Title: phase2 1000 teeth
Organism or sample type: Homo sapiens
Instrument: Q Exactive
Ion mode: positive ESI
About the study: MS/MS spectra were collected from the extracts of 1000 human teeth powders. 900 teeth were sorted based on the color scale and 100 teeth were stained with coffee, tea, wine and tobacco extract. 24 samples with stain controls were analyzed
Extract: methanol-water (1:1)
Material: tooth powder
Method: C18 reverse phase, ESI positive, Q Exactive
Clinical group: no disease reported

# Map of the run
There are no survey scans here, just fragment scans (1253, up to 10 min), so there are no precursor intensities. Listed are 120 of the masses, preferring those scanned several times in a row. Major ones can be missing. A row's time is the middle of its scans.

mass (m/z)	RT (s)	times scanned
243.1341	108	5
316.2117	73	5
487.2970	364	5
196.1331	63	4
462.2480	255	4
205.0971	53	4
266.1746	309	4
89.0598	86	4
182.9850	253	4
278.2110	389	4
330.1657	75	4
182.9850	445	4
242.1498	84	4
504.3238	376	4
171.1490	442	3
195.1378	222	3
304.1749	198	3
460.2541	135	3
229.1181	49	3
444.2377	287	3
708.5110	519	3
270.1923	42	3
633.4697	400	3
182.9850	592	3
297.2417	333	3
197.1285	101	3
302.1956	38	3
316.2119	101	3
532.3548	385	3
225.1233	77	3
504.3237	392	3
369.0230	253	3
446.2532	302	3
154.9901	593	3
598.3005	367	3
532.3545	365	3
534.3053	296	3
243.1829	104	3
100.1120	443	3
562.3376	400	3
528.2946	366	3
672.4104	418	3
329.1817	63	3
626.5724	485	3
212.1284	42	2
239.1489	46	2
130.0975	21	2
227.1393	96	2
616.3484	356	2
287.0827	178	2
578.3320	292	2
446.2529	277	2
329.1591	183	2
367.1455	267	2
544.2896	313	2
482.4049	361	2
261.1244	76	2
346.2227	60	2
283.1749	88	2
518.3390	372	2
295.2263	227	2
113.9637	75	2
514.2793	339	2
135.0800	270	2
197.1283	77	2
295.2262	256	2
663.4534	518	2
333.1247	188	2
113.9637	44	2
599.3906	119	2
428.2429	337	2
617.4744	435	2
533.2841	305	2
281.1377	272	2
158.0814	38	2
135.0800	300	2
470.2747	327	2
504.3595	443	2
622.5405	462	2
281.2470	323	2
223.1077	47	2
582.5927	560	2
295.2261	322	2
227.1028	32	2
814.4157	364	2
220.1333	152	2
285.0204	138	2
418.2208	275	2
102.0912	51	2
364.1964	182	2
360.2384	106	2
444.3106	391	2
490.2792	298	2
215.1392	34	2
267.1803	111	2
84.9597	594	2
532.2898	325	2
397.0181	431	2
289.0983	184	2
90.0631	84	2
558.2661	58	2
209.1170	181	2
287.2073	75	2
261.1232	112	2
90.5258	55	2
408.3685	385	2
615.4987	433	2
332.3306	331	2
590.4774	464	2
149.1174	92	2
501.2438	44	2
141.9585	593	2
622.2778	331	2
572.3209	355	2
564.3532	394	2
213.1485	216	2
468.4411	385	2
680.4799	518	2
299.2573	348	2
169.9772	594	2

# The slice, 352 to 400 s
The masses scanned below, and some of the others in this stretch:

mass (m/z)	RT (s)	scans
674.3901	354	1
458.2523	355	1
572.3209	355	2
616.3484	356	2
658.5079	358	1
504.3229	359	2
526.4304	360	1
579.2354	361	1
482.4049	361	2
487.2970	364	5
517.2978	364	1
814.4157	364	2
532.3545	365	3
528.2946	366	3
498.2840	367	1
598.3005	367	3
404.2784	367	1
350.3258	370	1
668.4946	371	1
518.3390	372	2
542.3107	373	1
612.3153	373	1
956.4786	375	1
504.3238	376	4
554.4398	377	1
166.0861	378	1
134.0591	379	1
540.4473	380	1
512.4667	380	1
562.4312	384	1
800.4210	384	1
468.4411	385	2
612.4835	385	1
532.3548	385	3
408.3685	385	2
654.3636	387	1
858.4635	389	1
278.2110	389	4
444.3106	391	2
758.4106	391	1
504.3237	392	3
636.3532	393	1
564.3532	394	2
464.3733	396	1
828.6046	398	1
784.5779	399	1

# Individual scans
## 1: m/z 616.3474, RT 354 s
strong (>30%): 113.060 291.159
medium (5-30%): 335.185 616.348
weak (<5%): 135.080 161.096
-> Ion C34H50NO9+, likely [M+NH4]+ of C34H46O9; structure open. (p = 0.96). Class: Benzene and substituted derivatives.
Candidates for C34H46O9 [M+NH4]+, with the chance of each:
C#CCOCCOCCOCCOc1ccc(C(C)(C)c2ccc(OCCOCCOCCOC(=O)C(=C)C)cc2)cc1 (in silico), p=13%
not listed, p=87%
Assigned peaks:
113.060: C6H9O2+
291.159: C17H23O4+
335.185: C19H27O5+
616.348: C34H50NO9+ precursor

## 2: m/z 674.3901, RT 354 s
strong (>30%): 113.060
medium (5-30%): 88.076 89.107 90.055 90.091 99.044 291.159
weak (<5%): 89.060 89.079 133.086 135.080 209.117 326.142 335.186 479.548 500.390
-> Best ion formula, uncertain: C37H56NO10+. (p = 0.81). Class: Benzene and substituted derivatives.
Assigned peaks:
99.044: C5H7O2+
113.060: C6H9O2+
135.080: C9H11O+
291.159: C17H23O4+

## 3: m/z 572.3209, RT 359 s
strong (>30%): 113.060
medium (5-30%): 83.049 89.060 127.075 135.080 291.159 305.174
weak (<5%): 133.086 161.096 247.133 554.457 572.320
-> Ion C32H46NO8+, likely [M+NH4]+ of C32H42O8; structure open. (p = 0.98). Class: Benzene and substituted derivatives.
Assigned peaks:
83.049: C5H7O+
113.060: C6H9O2+
127.075: C7H11O2+
135.080: C9H11O+
291.159: C17H23O4+
305.174: C18H25O4+
572.320: C32H46NO8+ precursor

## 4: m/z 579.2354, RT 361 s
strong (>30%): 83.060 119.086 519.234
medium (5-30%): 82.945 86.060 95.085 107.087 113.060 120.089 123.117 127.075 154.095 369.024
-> Fragments with one fitting formula: 123.117 C9H15+, 119.086 C9H11+, 113.060 C6H9O2+, 95.085 C7H11+, 86.060 C4H8NO+, 83.060 C4H7N2+.

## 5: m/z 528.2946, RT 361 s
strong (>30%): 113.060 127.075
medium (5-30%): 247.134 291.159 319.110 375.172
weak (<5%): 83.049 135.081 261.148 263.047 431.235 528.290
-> Ion C30H42NO7+, likely [M+NH4]+ of C30H38O7; structure open. (p = 0.99).
Assigned peaks:
113.060: C6H9O2+
127.075: C7H11O2+
247.134: C15H19O3+
291.159: C17H23O4+
528.290: C30H42NO7+ precursor

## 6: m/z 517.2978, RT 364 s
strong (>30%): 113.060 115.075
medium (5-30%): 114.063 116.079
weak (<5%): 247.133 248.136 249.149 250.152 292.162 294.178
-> Fragments with one fitting formula: 115.075 C6H11O2+, 113.060 C6H9O2+.

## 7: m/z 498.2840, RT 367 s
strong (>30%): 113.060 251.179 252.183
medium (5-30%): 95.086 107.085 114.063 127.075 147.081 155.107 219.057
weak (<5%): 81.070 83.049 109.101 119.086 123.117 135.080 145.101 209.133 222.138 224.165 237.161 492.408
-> Best ion formula, uncertain: C29H40NO6+. A better scan would help confirm this. (p = 0.84).
Assigned peaks:
83.049: C5H7O+
95.086: C7H11+
107.085: C8H11+
113.060: C6H9O2+
119.086: C9H11+
127.075: C7H11O2+
145.101: C11H13+
147.081: C10H11O+
155.107: C9H15O2+
224.165: C13H22NO2+
251.179: C19H23+

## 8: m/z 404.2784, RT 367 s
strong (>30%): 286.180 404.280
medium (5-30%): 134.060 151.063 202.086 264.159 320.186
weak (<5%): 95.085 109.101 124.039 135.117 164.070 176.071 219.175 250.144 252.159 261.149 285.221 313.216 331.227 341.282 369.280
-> Best ion formula, uncertain: C24H38NO4+. (p = 0.68).
Assigned peaks:
95.085: C7H11+
134.060: C8H8NO+
151.063: C8H9NO2+•
164.070: C9H10NO2+
176.071: C10H10NO2+
202.086: C12H12NO2+
252.159: C14H22NO3+
261.149: C16H21O3+
264.159: C15H22NO3+
285.221: C20H29O+
286.180: C18H24NO2+
320.186: C18H26NO4+ (loss of C6H12)
331.227: C21H31O3+ (loss of C3H7NO)
404.280: C24H38NO4+ precursor

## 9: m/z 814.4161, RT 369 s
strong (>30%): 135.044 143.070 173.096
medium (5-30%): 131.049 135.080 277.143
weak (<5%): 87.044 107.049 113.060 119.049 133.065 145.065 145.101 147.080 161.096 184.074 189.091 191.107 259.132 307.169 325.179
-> [M+NH4]+ of C47H56O11; best candidate, uncertain: C=C(C)C(=O)OCC(O)COc1ccc(C(C)(C)c2ccc(OCC(O)COc3ccc(C(C)(C)c4ccc(OCC(O)COC(=O)C(=C)C)cc4)cc3)cc2)cc1. (p = 0.60). Class: Benzene and substituted derivatives.
Candidates for C47H56O11 [M+NH4]+, with the chance of each:
C=C(C)C(=O)OCC(O)COc1ccc(C(C)(C)c2ccc(OCC(O)COc3ccc(C(C)(C)c4ccc(OCC(O)COC(=O)C(=C)C)cc4)cc3)cc2)cc1, p=60%
C=CCC(=O)OCC(O)COc1ccc(C(C)(C)c2ccc(OCC(O)COc3ccc(C(C)(C)c4ccc(OCC(O)COC(=O)CC=C)cc4)cc3)cc2)cc1 (in silico), p=4%
not listed, p=36%
Assigned peaks:
87.044: C4H7O2+
107.049: C7H7O+
113.060: C6H9O2+
131.049: C9H7O+
133.065: C9H9O+
135.044: C8H7O2+
135.080: C9H11O+
143.070: C7H11O3+
161.096: C11H13O+
173.096: C12H13O+
189.091: C12H13O2+
191.107: C12H15O2+
277.143: C16H21O4+

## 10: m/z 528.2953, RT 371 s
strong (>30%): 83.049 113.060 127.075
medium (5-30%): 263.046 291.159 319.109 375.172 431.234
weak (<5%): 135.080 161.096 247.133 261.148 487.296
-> Ion C30H42NO7+, likely [M+NH4]+ of C30H38O7; structure open. (p = 0.99). Class: Benzene and substituted derivatives.
Assigned peaks:
83.049: C5H7O+
113.060: C6H9O2+
127.075: C7H11O2+
291.159: C17H23O4+

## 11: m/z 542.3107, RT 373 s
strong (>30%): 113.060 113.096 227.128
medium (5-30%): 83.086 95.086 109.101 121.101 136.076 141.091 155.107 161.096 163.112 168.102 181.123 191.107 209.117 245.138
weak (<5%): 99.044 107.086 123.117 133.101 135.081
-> Ion C31H44NO7+, likely [M+NH4]+ of C31H40O7; structure open. A better scan would help confirm this. (p = 0.74).
Assigned peaks:
83.086: C6H11+
95.086: C7H11+
99.044: C5H7O2+
107.086: C8H11+
109.101: C8H13+
113.060: C6H9O2+
113.096: C7H13O+
121.101: C9H13+
123.117: C9H15+
133.101: C10H13+
135.081: C9H11O+
141.091: C8H13O2+
155.107: C9H15O2+
161.096: C11H13O+
163.112: C11H15O+
168.102: C9H14NO2+
181.123: C11H17O2+
191.107: C12H15O2+
209.117: C12H17O3+
227.128: C12H19O4+
245.138: C12H21O5+

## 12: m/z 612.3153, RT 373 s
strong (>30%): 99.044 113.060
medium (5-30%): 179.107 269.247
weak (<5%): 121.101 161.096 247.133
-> Fragments with one fitting formula: 113.060 C6H9O2+, 99.044 C5H7O2+. Ranked ion formulas (unconfirmed): C34H46NO9+ 0.46; C27H51NO12P+ 0.22.

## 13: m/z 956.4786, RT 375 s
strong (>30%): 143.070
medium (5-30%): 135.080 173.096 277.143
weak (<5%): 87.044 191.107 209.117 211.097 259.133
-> Ion C54H70NO14+, likely [M+NH4]+ of C54H66O14; structure open. (p = 0.79). Class: Benzene and substituted derivatives.
Assigned peaks:
135.080: C9H11O+
143.070: C7H11O3+
173.096: C12H13O+
259.133: C16H19O3+
277.143: C16H21O4+

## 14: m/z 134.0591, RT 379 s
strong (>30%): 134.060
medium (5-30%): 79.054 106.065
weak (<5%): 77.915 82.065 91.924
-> Losses from the precursor: CO to 106.065. Fragments with one fitting formula: 106.065 C7H8N+, 82.065 C5H8N+, 79.054 C6H7+.

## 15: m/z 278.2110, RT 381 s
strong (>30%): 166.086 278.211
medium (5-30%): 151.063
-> Best structure, with high confidence: 2-Ethylhexyl 4-(dimethylamino)benzoate, CCCCC(CC)COC(=O)c1ccc(N(C)C)cc1 (C17H27NO2, [M+H]+). (p = 0.93). Class: Benzene and substituted derivatives.
Candidates for C17H27NO2 [M+H]+, with the chance of each:
2-Ethylhexyl 4-(dimethylamino)benzoate, CCCCC(CC)COC(=O)c1ccc(N(C)C)cc1, p=93%
not listed, p=7%
Assigned peaks:
151.063: C8H9NO2+•
166.086: C9H12NO2+
278.211: C17H28NO2+ precursor

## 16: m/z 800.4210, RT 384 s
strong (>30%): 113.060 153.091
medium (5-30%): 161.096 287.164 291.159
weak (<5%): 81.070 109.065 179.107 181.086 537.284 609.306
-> Best ion formula, uncertain: C43H62NO13+. (p = 0.51).
Assigned peaks:
81.070: C6H9+
113.060: C6H9O2+
153.091: C9H13O2+
161.096: C11H13O+
287.164: C18H23O3+
291.159: C17H23O4+

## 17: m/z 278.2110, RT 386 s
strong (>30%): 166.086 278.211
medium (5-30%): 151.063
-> Best structure, with high confidence: 2-Ethylhexyl 4-(dimethylamino)benzoate, CCCCC(CC)COC(=O)c1ccc(N(C)C)cc1 (C17H27NO2, [M+H]+). (p = 0.93). Class: Benzene and substituted derivatives.
Candidates for C17H27NO2 [M+H]+, with the chance of each:
2-Ethylhexyl 4-(dimethylamino)benzoate, CCCCC(CC)COC(=O)c1ccc(N(C)C)cc1, p=93%
not listed, p=7%
Assigned peaks:
151.063: C8H9NO2+•
166.086: C9H12NO2+
278.211: C17H28NO2+ precursor

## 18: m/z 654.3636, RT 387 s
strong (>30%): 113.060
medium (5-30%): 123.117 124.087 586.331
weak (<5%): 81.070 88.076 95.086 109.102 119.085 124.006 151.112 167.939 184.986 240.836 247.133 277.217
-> Best ion formula, uncertain: C37H52NO9+. (p = 0.65).
Assigned peaks:
81.070: C6H9+
109.102: C8H13+
113.060: C6H9O2+
119.085: C9H11+
123.117: C9H15+
151.112: C10H15O+
277.217: C18H29O2+

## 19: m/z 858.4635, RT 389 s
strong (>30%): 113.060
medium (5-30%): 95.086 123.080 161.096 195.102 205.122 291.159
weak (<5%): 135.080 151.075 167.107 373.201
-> Fragments with one fitting formula: 123.080 C8H11O+, 113.060 C6H9O2+, 95.086 C7H11+.

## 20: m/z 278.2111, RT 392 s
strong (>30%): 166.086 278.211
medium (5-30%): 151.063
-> Best structure, with high confidence: 2-Ethylhexyl 4-(dimethylamino)benzoate, CCCCC(CC)COC(=O)c1ccc(N(C)C)cc1 (C17H27NO2, [M+H]+). (p = 0.93). Class: Benzene and substituted derivatives.
Candidates for C17H27NO2 [M+H]+, with the chance of each:
2-Ethylhexyl 4-(dimethylamino)benzoate, CCCCC(CC)COC(=O)c1ccc(N(C)C)cc1, p=93%
not listed, p=7%
Assigned peaks:
151.063: C8H9NO2+•
166.086: C9H12NO2+
278.211: C17H28NO2+ precursor

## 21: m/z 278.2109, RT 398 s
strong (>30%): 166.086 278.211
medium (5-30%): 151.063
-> Best structure, with high confidence: 2-Ethylhexyl 4-(dimethylamino)benzoate, CCCCC(CC)COC(=O)c1ccc(N(C)C)cc1 (C17H27NO2, [M+H]+). (p = 0.93). Class: Benzene and substituted derivatives.
Candidates for C17H27NO2 [M+H]+, with the chance of each:
2-Ethylhexyl 4-(dimethylamino)benzoate, CCCCC(CC)COC(=O)c1ccc(N(C)C)cc1, p=93%
not listed, p=7%
Assigned peaks:
151.063: C8H9NO2+•
166.086: C9H12NO2+
278.211: C17H28NO2+ precursor

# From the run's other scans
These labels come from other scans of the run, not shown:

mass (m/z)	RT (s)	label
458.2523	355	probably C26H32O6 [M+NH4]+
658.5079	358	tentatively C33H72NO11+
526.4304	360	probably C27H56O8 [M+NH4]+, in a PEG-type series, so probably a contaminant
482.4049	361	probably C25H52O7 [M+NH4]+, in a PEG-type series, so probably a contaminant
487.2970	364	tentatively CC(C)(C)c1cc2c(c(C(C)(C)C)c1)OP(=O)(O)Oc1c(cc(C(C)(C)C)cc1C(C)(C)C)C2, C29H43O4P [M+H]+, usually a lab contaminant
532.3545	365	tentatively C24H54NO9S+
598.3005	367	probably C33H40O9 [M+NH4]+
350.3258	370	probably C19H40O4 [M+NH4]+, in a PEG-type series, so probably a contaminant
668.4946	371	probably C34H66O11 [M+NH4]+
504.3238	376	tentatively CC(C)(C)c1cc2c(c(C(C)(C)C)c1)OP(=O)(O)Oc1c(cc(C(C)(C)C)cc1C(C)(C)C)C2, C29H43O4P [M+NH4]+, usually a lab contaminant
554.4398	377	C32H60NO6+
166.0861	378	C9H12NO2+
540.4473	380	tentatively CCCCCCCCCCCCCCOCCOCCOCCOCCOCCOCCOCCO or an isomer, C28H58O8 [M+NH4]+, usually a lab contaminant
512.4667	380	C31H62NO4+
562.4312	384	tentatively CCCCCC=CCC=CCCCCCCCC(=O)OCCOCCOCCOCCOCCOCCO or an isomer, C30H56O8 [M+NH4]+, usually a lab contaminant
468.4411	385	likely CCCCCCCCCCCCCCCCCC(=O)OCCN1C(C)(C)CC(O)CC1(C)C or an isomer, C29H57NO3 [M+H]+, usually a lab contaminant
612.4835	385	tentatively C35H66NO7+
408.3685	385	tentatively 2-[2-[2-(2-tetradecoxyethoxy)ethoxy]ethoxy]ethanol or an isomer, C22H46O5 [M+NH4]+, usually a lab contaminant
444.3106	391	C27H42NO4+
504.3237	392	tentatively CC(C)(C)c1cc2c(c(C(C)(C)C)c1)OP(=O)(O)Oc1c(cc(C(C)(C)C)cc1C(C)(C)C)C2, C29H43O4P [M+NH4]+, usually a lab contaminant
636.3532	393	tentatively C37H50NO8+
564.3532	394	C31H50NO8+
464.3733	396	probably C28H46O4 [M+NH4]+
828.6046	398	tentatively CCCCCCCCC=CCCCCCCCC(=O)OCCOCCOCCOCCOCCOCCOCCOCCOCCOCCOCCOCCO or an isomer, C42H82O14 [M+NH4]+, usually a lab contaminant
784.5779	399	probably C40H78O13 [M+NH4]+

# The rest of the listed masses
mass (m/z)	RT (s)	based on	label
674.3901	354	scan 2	tentatively C37H56NO10+
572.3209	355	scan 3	probably C32H42O8 [M+NH4]+
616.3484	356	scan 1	probably C34H46O9 [M+NH4]+
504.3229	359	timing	probably [M+NH4]+ of the molecule that gives 487.2970 (C29H43O4P), usually a lab contaminant
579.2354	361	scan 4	not assigned
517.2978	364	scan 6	not assigned
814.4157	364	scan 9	tentatively C=C(C)C(=O)OCC(O)COc1ccc(C(C)(C)c2ccc(OCC(O)COc3ccc(C(C)(C)c4ccc(OCC(O)COC(=O)C(=C)C)cc4)cc3)cc2)cc1, C47H56O11 [M+NH4]+
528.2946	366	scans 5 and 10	probably C30H38O7 [M+NH4]+
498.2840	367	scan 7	tentatively C29H40NO6+
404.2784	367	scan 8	tentatively C24H38NO4+
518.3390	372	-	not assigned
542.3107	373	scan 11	probably C31H40O7 [M+NH4]+
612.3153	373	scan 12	not assigned
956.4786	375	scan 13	probably C54H66O14 [M+NH4]+
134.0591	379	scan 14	not assigned
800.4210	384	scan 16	tentatively C43H62NO13+
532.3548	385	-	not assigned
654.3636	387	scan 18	tentatively C37H52NO9+
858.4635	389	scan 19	not assigned
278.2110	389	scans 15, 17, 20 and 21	2-Ethylhexyl 4-(dimethylamino)benzoate, C17H27NO2 [M+H]+
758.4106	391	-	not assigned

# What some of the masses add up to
- At 364 s, 2 masses probably come from one molecule, tentatively CC(C)(C)c1cc2c(c(C(C)(C)C)c1)OP(=O)(O)Oc1c(cc(C(C)(C)C)cc1C(C)(C)C)C2 (C29H43O4P), usually a lab contaminant: 487.2970 [M+H]+ and 504.3229 [M+NH4]+.